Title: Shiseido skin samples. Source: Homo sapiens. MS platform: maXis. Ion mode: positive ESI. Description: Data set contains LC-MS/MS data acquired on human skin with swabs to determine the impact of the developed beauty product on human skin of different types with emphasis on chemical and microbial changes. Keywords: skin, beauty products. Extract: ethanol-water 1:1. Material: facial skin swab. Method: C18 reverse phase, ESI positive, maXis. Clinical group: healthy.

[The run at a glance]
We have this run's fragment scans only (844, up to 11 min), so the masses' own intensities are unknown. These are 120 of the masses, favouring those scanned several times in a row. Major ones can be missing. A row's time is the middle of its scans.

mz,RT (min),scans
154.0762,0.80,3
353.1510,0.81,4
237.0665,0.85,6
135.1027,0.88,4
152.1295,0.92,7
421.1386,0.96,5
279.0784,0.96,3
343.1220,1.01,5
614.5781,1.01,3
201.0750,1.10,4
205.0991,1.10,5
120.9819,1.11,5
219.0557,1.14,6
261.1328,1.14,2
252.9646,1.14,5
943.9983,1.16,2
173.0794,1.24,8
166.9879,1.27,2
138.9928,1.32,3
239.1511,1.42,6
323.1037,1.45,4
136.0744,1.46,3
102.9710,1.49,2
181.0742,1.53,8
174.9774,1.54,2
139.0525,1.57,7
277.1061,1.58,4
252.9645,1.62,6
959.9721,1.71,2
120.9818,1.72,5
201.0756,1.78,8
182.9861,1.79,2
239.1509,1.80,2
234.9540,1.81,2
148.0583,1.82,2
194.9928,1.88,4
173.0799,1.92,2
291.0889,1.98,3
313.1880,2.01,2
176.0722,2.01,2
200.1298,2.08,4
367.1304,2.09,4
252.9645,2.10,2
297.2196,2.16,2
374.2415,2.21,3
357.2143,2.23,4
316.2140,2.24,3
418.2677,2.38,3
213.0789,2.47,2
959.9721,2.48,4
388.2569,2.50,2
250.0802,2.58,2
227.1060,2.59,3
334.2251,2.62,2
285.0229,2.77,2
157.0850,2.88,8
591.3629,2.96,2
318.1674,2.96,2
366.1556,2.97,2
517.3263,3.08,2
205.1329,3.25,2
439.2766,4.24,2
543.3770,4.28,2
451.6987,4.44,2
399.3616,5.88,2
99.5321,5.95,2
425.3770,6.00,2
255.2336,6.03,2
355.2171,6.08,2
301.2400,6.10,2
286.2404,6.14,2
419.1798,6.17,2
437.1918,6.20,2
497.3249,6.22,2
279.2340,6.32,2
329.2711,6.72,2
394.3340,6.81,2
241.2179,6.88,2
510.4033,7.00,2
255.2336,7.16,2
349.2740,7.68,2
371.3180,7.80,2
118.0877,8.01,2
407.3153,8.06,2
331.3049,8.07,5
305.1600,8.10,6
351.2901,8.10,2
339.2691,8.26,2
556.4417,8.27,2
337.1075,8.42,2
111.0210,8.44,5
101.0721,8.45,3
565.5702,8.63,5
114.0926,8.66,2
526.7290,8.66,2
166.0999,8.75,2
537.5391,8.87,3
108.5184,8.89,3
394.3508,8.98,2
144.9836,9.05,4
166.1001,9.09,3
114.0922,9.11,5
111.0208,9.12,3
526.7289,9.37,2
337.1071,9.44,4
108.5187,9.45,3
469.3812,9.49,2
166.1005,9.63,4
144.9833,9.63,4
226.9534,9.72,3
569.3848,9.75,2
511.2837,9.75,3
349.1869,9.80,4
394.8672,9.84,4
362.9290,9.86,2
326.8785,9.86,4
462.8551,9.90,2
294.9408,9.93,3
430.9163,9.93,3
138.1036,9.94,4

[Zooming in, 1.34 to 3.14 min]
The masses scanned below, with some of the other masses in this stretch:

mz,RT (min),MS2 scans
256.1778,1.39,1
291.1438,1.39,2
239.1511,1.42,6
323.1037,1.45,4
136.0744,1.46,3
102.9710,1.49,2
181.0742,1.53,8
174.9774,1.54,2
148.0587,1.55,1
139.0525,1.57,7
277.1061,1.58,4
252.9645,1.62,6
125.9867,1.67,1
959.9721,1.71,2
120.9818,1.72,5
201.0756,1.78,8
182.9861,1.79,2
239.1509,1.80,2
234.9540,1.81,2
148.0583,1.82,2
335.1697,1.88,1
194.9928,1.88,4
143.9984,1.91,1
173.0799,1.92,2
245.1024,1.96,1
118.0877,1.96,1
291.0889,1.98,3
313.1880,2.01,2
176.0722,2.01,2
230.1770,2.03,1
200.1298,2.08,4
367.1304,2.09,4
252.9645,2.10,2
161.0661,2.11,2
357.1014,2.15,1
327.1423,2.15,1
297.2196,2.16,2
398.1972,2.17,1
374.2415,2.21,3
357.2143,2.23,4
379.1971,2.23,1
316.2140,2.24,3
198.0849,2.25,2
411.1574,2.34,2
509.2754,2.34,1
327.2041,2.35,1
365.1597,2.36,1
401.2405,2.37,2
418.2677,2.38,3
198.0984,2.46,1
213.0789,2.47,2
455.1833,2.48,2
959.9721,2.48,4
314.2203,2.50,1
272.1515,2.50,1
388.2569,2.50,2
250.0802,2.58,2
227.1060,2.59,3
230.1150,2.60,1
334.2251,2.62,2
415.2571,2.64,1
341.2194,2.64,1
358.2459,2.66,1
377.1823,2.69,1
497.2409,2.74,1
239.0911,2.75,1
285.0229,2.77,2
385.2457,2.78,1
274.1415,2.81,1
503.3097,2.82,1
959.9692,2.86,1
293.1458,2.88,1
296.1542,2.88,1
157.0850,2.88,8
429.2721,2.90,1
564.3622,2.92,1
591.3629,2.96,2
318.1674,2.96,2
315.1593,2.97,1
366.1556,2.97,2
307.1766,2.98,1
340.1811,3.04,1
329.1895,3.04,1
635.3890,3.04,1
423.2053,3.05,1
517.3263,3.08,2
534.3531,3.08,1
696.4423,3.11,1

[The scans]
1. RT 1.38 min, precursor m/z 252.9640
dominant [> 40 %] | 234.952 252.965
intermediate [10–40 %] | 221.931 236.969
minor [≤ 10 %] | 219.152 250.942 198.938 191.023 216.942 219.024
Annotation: Likely inorganic or metal-containing ion. A better scan would help confirm this. Confidence 0.76.

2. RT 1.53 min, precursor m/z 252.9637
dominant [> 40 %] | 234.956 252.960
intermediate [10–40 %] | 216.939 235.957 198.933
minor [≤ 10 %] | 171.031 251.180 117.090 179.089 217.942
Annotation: Likely inorganic or metal-containing ion. Confidence 0.80.

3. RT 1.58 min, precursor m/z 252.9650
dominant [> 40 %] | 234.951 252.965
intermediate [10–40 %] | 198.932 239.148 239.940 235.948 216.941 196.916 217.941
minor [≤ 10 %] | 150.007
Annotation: Likely inorganic or metal-containing ion. Confidence 0.80.

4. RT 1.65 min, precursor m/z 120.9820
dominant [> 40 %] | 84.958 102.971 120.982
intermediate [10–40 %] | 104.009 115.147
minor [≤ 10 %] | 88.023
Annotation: Losses from the precursor: H2O to 102.971.

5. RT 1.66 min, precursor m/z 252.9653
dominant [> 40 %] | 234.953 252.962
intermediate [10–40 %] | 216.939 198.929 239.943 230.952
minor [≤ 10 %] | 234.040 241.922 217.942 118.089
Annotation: Likely inorganic or metal-containing ion. A better scan would help confirm this. Confidence 0.77.

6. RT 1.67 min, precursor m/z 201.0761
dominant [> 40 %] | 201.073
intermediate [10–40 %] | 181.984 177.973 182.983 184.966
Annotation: Likely inorganic or metal-containing ion. A better scan would help confirm this. Confidence 0.75.

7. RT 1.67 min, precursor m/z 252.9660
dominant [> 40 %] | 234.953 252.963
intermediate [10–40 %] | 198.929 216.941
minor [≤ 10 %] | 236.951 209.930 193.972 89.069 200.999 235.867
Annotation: Likely inorganic or metal-containing ion. Confidence 0.80.

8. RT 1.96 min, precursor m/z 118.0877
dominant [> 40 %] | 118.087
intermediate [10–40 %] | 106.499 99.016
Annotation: Tentative composition C5H12NO2+. Possibly formed in the source.

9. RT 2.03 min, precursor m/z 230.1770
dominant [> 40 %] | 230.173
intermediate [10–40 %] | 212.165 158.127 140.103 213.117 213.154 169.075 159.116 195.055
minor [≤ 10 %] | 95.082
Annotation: Losses from the precursor: H2O to 212.165. Tentative composition C12H24NO3+.

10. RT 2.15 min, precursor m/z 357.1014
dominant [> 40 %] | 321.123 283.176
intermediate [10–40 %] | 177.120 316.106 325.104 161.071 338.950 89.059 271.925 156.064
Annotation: Losses from the precursor: HCl to 321.123. Low-mass fragments fit 89.059 C4H9O2+.

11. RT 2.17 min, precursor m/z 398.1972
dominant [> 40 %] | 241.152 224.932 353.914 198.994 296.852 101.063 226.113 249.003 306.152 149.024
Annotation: No confident match or formula.

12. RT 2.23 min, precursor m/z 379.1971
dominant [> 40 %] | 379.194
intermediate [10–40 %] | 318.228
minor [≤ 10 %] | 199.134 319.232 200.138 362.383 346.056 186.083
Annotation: Losses from the precursor: C6H12O6 to 199.134. Tentative composition C15H32NaO9+. Another ion of the same compound would help confirm this.

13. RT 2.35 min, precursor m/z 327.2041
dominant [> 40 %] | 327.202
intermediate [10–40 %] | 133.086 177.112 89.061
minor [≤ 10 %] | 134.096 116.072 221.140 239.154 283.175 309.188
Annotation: C14H30O8, seen as [M+H]+; assigned to heptaethylene glycol, OCCOCCOCCOCCOCCOCCOCCO. Confidence 0.91. Class: Organooxygen compounds.
Ranked candidates for C14H30O8 [M+H]+:
  91% heptaethylene glycol, OCCOCCOCCOCCOCCOCCOCCO
  9% not listed

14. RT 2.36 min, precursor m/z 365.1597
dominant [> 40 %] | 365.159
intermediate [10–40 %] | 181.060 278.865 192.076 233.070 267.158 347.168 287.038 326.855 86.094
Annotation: Comes out with scan 13, and together they fit one molecule, C14H30O8, as [M+H]+ there and [M+K]+ here. That would make the ion C14H30KO8+.

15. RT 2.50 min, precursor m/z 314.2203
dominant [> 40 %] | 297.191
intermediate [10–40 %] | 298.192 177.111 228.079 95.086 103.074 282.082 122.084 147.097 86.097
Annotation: Tentative composition C13H32NO7+. A better scan would help confirm this.

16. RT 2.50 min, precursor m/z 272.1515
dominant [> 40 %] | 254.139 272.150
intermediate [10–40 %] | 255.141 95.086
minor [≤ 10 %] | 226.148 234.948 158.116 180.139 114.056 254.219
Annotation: Losses from the precursor: H2O to 254.139. Low-mass fragments fit 95.086 C7H11+. Formula candidates: C13H22NO5+, score 0.77. If right, neutral C13H21NO5, [M+H]+.

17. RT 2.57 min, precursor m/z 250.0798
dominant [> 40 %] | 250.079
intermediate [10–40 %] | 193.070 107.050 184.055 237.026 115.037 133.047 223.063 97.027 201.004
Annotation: Formula candidates: C12H10F2N3O+, score 0.26.

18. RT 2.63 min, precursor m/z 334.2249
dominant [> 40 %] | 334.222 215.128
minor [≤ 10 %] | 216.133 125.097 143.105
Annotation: Formula candidates: C16H32NO6+, score 0.16.

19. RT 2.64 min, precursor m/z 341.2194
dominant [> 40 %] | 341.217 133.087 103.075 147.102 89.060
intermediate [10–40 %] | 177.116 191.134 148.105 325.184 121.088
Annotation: Tentative composition C15H33O8+. Confidence 0.66. Class: Organooxygen compounds.
Ranked candidates for C15H32O8 [M+H]+:
  38% COCCOCCOCCOCCOCCOCCOCCO
  3% OCCOCCOCCCOCCOCCOCCOCCO (in silico)
  59% not listed

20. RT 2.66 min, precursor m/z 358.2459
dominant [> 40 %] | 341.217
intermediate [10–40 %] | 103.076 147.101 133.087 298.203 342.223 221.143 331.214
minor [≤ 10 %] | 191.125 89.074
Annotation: Losses from the precursor: NH3 to 341.217.

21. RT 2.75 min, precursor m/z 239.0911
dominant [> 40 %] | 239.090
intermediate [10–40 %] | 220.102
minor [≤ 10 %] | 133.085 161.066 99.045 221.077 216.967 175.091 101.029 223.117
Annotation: Tentative composition C12H15O5+. The call may need more than this one scan.

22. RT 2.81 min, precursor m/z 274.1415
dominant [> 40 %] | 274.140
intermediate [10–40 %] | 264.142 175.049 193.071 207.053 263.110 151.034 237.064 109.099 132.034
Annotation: Not annotated.

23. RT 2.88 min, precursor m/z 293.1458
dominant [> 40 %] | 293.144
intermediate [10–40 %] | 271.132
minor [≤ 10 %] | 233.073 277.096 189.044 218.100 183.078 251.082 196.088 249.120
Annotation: Probably not a sample metabolite as such: calcium adduct ion, CaC15H25O3+. Confidence 0.55.

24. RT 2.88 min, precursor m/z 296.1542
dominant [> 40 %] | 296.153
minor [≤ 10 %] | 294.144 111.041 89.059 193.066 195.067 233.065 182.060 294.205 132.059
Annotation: Low-mass fragments fit 89.059 C4H9O2+.

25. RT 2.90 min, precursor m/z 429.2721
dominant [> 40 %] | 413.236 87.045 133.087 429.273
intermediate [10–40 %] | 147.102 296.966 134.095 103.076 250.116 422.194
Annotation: [M+H]+ of C19H40O10, probably nonaethylene glycol monomethyl ether, COCCOCCOCCOCCOCCOCCOCCOCCOCCO. Confidence 0.71. Class: Organooxygen compounds. A better scan would help confirm this.
Ranked candidates for C19H40O10 [M+H]+:
  71% nonaethylene glycol monomethyl ether, COCCOCCOCCOCCOCCOCCOCCOCCOCCO
  29% not listed

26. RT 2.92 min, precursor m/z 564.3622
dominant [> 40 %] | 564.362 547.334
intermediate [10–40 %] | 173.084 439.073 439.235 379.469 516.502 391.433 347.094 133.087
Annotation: Losses from the precursor: NH3 to 547.334. Ion formula C24H54NO13+; adduct and structure open. A better scan would help confirm this.

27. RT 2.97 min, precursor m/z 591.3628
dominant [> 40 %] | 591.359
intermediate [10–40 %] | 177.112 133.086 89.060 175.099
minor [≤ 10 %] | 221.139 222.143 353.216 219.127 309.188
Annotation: [M+H]+ of C26H54O14, probably HO-PEG13-OH, OCCOCCOCCOCCOCCOCCOCCOCCOCCOCCOCCOCCOCCO. Confidence 0.88. Class: Organooxygen compounds.
Ranked candidates for C26H54O14 [M+H]+:
  88% HO-PEG13-OH, OCCOCCOCCOCCOCCOCCOCCOCCOCCOCCOCCOCCOCCO
  12% not listed

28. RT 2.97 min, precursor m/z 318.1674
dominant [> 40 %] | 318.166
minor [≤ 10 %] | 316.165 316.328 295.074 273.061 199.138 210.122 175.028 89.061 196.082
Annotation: Tentative composition C16H25NNaO4+. Another ion of the same compound would help confirm this.

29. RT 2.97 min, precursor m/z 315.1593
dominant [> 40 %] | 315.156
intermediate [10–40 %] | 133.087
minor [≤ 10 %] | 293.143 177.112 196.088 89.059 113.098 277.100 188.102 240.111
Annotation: Tentative composition C19H23O4+.

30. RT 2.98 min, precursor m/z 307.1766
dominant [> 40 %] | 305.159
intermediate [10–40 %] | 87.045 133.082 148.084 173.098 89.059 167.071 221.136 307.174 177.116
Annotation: Low-mass fragments fit 89.059 C4H9O2+, 87.045 C4H7O2+. Formula candidates: C15H23N4O3+, score 0.40; C14H27O7+, score 0.18.

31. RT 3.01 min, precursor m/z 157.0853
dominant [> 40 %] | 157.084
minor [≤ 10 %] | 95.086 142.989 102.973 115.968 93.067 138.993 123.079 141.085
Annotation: Tentative composition C8H13O3+. A better scan would help confirm this.

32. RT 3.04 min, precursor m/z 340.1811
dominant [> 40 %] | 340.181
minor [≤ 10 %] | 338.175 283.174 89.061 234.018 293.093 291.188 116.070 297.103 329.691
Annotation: Low-mass fragments fit 116.070 C5H10NO2+, 89.061 C4H9O2+.

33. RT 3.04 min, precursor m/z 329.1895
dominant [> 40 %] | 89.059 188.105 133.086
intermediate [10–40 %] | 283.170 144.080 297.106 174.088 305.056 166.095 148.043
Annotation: Tentative composition C19H25N2O3+. A better scan would help confirm this.

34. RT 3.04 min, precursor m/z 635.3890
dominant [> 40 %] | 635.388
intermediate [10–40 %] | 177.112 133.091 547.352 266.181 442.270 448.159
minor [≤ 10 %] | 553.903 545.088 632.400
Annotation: [M+H]+ of C28H58O15, probably HO-PEG14-OH, OCCOCCOCCOCCOCCOCCOCCOCCOCCOCCOCCOCCOCCOCCO.

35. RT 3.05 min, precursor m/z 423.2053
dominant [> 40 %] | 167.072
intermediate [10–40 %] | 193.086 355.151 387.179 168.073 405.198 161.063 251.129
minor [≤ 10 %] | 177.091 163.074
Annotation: Losses from the precursor: H2O to 405.198. [M+H]+ of C22H30O8; best candidate, uncertain: 5,5'-Dimethoxysecoisolariciresinol, COc1cc(CC(CO)C(CO)Cc2cc(OC)c(O)c(OC)c2)cc(OC)c1O. Confidence 0.52. Class: Dibenzylbutane lignans.
Ranked candidates for C22H30O8 [M+H]+:
  52% 5,5'-Dimethoxysecoisolariciresinol, COc1cc(CC(CO)C(CO)Cc2cc(OC)c(O)c(OC)c2)cc(OC)c1O
  48% not listed

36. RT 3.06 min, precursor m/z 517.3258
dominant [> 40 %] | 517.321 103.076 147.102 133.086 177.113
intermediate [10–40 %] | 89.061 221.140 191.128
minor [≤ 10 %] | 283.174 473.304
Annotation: [M+H]+ of C23H48O12; best candidate, uncertain: COCCOCCOCCOCCOCCOCCOCCOCCOCCOCCOCCO. Confidence 0.51. Class: Organooxygen compounds.
Ranked candidates for C23H48O12 [M+H]+:
  51% COCCOCCOCCOCCOCCOCCOCCOCCOCCOCCOCCO
  4% CC(O)COCCOCCOCCOCCOCCOCCOCCOCCOCCOCCO
  45% not listed

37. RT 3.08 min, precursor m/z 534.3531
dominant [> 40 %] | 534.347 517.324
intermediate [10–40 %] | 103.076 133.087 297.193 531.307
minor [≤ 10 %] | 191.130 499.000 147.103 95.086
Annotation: Comes out with scan 36, and together they fit one molecule, C23H48O12, as [M+H]+ there and [M+NH4]+ here. So this ion is probably C23H52NO12+.
Ranked candidates for C23H48O12 [M+NH4]+:
  15% OCCCOCCOCCOCCOCCOCCOCCOCCOCCOCCOCCO
  85% not listed

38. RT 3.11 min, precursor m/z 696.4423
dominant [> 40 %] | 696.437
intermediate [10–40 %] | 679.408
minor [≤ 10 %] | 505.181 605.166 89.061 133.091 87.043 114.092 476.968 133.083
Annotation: Tentative composition C30H66NO16+. A better scan would help confirm this.

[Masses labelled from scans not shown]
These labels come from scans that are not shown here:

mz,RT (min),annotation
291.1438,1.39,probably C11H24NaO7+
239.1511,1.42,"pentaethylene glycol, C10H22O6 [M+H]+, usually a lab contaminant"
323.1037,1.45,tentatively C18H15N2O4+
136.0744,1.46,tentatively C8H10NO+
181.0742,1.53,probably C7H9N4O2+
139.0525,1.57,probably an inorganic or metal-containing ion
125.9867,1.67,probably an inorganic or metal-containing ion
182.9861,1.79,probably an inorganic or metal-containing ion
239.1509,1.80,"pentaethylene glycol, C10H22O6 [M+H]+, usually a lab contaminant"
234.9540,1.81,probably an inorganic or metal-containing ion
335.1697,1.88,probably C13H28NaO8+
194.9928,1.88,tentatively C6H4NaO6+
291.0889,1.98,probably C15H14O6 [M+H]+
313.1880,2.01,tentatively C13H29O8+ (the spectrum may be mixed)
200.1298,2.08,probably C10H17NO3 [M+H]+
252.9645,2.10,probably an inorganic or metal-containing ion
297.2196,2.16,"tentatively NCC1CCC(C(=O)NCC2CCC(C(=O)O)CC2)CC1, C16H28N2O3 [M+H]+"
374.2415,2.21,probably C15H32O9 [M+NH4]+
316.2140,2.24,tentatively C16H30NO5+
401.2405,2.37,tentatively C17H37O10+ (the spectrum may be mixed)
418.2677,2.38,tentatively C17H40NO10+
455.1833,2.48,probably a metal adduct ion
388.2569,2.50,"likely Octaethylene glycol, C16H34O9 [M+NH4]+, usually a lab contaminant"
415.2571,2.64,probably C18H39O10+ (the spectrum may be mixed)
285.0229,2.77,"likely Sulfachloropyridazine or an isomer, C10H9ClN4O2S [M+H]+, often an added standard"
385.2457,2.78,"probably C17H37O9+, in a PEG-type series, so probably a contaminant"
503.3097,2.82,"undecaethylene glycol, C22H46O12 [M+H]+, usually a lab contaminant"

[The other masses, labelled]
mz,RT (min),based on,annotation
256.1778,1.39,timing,"probably [M+NH4]+ of the molecule that gives 239.1511 (pentaethylene glycol), usually a lab contaminant"
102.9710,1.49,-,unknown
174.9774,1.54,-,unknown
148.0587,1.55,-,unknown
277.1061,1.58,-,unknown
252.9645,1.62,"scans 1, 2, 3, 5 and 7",probably an inorganic or metal-containing ion
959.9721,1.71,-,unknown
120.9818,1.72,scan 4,unknown
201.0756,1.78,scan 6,probably an inorganic or metal-containing ion
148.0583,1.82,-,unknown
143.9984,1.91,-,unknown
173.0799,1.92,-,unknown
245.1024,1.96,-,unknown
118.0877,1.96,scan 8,tentatively C5H12NO2+
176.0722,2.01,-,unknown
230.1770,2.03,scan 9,tentatively C12H24NO3+
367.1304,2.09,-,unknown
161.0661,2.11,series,"likely an ethoxylated polymer, in a series 44.026 Da apart in neutral mass"
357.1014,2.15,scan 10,unknown
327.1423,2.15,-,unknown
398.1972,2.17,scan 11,unknown
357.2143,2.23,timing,probably [M+H]+ of the molecule that gives 374.2415 (C15H32O9)
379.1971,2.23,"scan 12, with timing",probably [M+Na]+ of the molecule that gives 374.2415 (C15H32O9)
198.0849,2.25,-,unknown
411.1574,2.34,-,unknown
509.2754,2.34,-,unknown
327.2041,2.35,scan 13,"heptaethylene glycol, C14H30O8 [M+H]+, usually a lab contaminant"
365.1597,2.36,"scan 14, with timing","probably [M+K]+ of the molecule that gives 327.2041 (heptaethylene glycol), usually a lab contaminant"
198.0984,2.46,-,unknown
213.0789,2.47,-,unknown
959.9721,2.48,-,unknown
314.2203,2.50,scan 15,tentatively C13H32NO7+
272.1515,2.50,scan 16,unknown
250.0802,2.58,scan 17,unknown
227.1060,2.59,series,"likely an ethoxylated polymer, in a series 44.026 Da apart in neutral mass"
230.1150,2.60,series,"likely an ethoxylated polymer, in a series 44.026 Da apart in neutral mass"
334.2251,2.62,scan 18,unknown
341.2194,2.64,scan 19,"tentatively C15H33O8+, in a PEG-type series, so probably a contaminant"
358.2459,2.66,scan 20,unknown
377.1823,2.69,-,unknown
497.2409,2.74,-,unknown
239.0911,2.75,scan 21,tentatively C12H15O5+
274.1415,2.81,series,"likely an ethoxylated polymer, in a series 44.026 Da apart in neutral mass"
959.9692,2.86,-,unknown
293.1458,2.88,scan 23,"probably a calcium adduct ion, in a PEG-type series, so probably a contaminant"
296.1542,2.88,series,"likely an ethoxylated polymer, in a series 44.026 Da apart in neutral mass"
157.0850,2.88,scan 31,tentatively C8H13O3+
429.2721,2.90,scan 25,"likely nonaethylene glycol monomethyl ether, C19H40O10 [M+H]+, usually a lab contaminant"
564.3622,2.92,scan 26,probably C24H54NO13+
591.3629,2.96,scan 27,"likely HO-PEG13-OH, C26H54O14 [M+H]+, usually a lab contaminant"
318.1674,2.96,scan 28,"tentatively C16H25NNaO4+, in a PEG-type series, so probably a contaminant"
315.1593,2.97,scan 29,"tentatively C19H23O4+, in a PEG-type series, so probably a contaminant"
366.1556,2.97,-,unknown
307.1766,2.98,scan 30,unknown
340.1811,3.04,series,"likely an ethoxylated polymer, in a series 44.026 Da apart in neutral mass"
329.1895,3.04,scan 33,tentatively C19H25N2O3+
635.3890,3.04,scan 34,"likely HO-PEG14-OH, C28H58O15 [M+H]+, usually a lab contaminant"
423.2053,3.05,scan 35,"tentatively 5,5'-Dimethoxysecoisolariciresinol, C22H30O8 [M+H]+"
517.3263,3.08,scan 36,"tentatively COCCOCCOCCOCCOCCOCCOCCOCCOCCOCCOCCO, C23H48O12 [M+H]+, usually a lab contaminant"
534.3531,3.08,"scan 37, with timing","probably [M+NH4]+ of the molecule that gives 517.3263 (tentatively COCCOCCOCCOCCOCCOCCOCCOCCOCCOCCOCCO), usually a lab contaminant"
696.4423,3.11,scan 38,tentatively C30H66NO16+

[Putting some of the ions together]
- At 1.42 min, 2 masses probably come from one molecule, pentaethylene glycol (C10H22O6), usually a lab contaminant: 239.1511 [M+H]+ and 256.1778 [M+NH4]+.
- At 2.21 min, 3 masses probably come from one molecule, C15H32O9: 374.2415 [M+NH4]+, 357.2143 [M+H]+ and 379.1971 [M+Na]+.
- At 2.35 min, 2 masses probably come from one molecule, heptaethylene glycol (C14H30O8), usually a lab contaminant: 327.2041 [M+H]+ and 365.1597 [M+K]+.
- At 3.08 min, 2 masses probably come from one molecule, tentatively COCCOCCOCCOCCOCCOCCOCCOCCOCCOCCOCCO (C23H48O12), usually a lab contaminant: 517.3263 [M+H]+ and 534.3531 [M+NH4]+.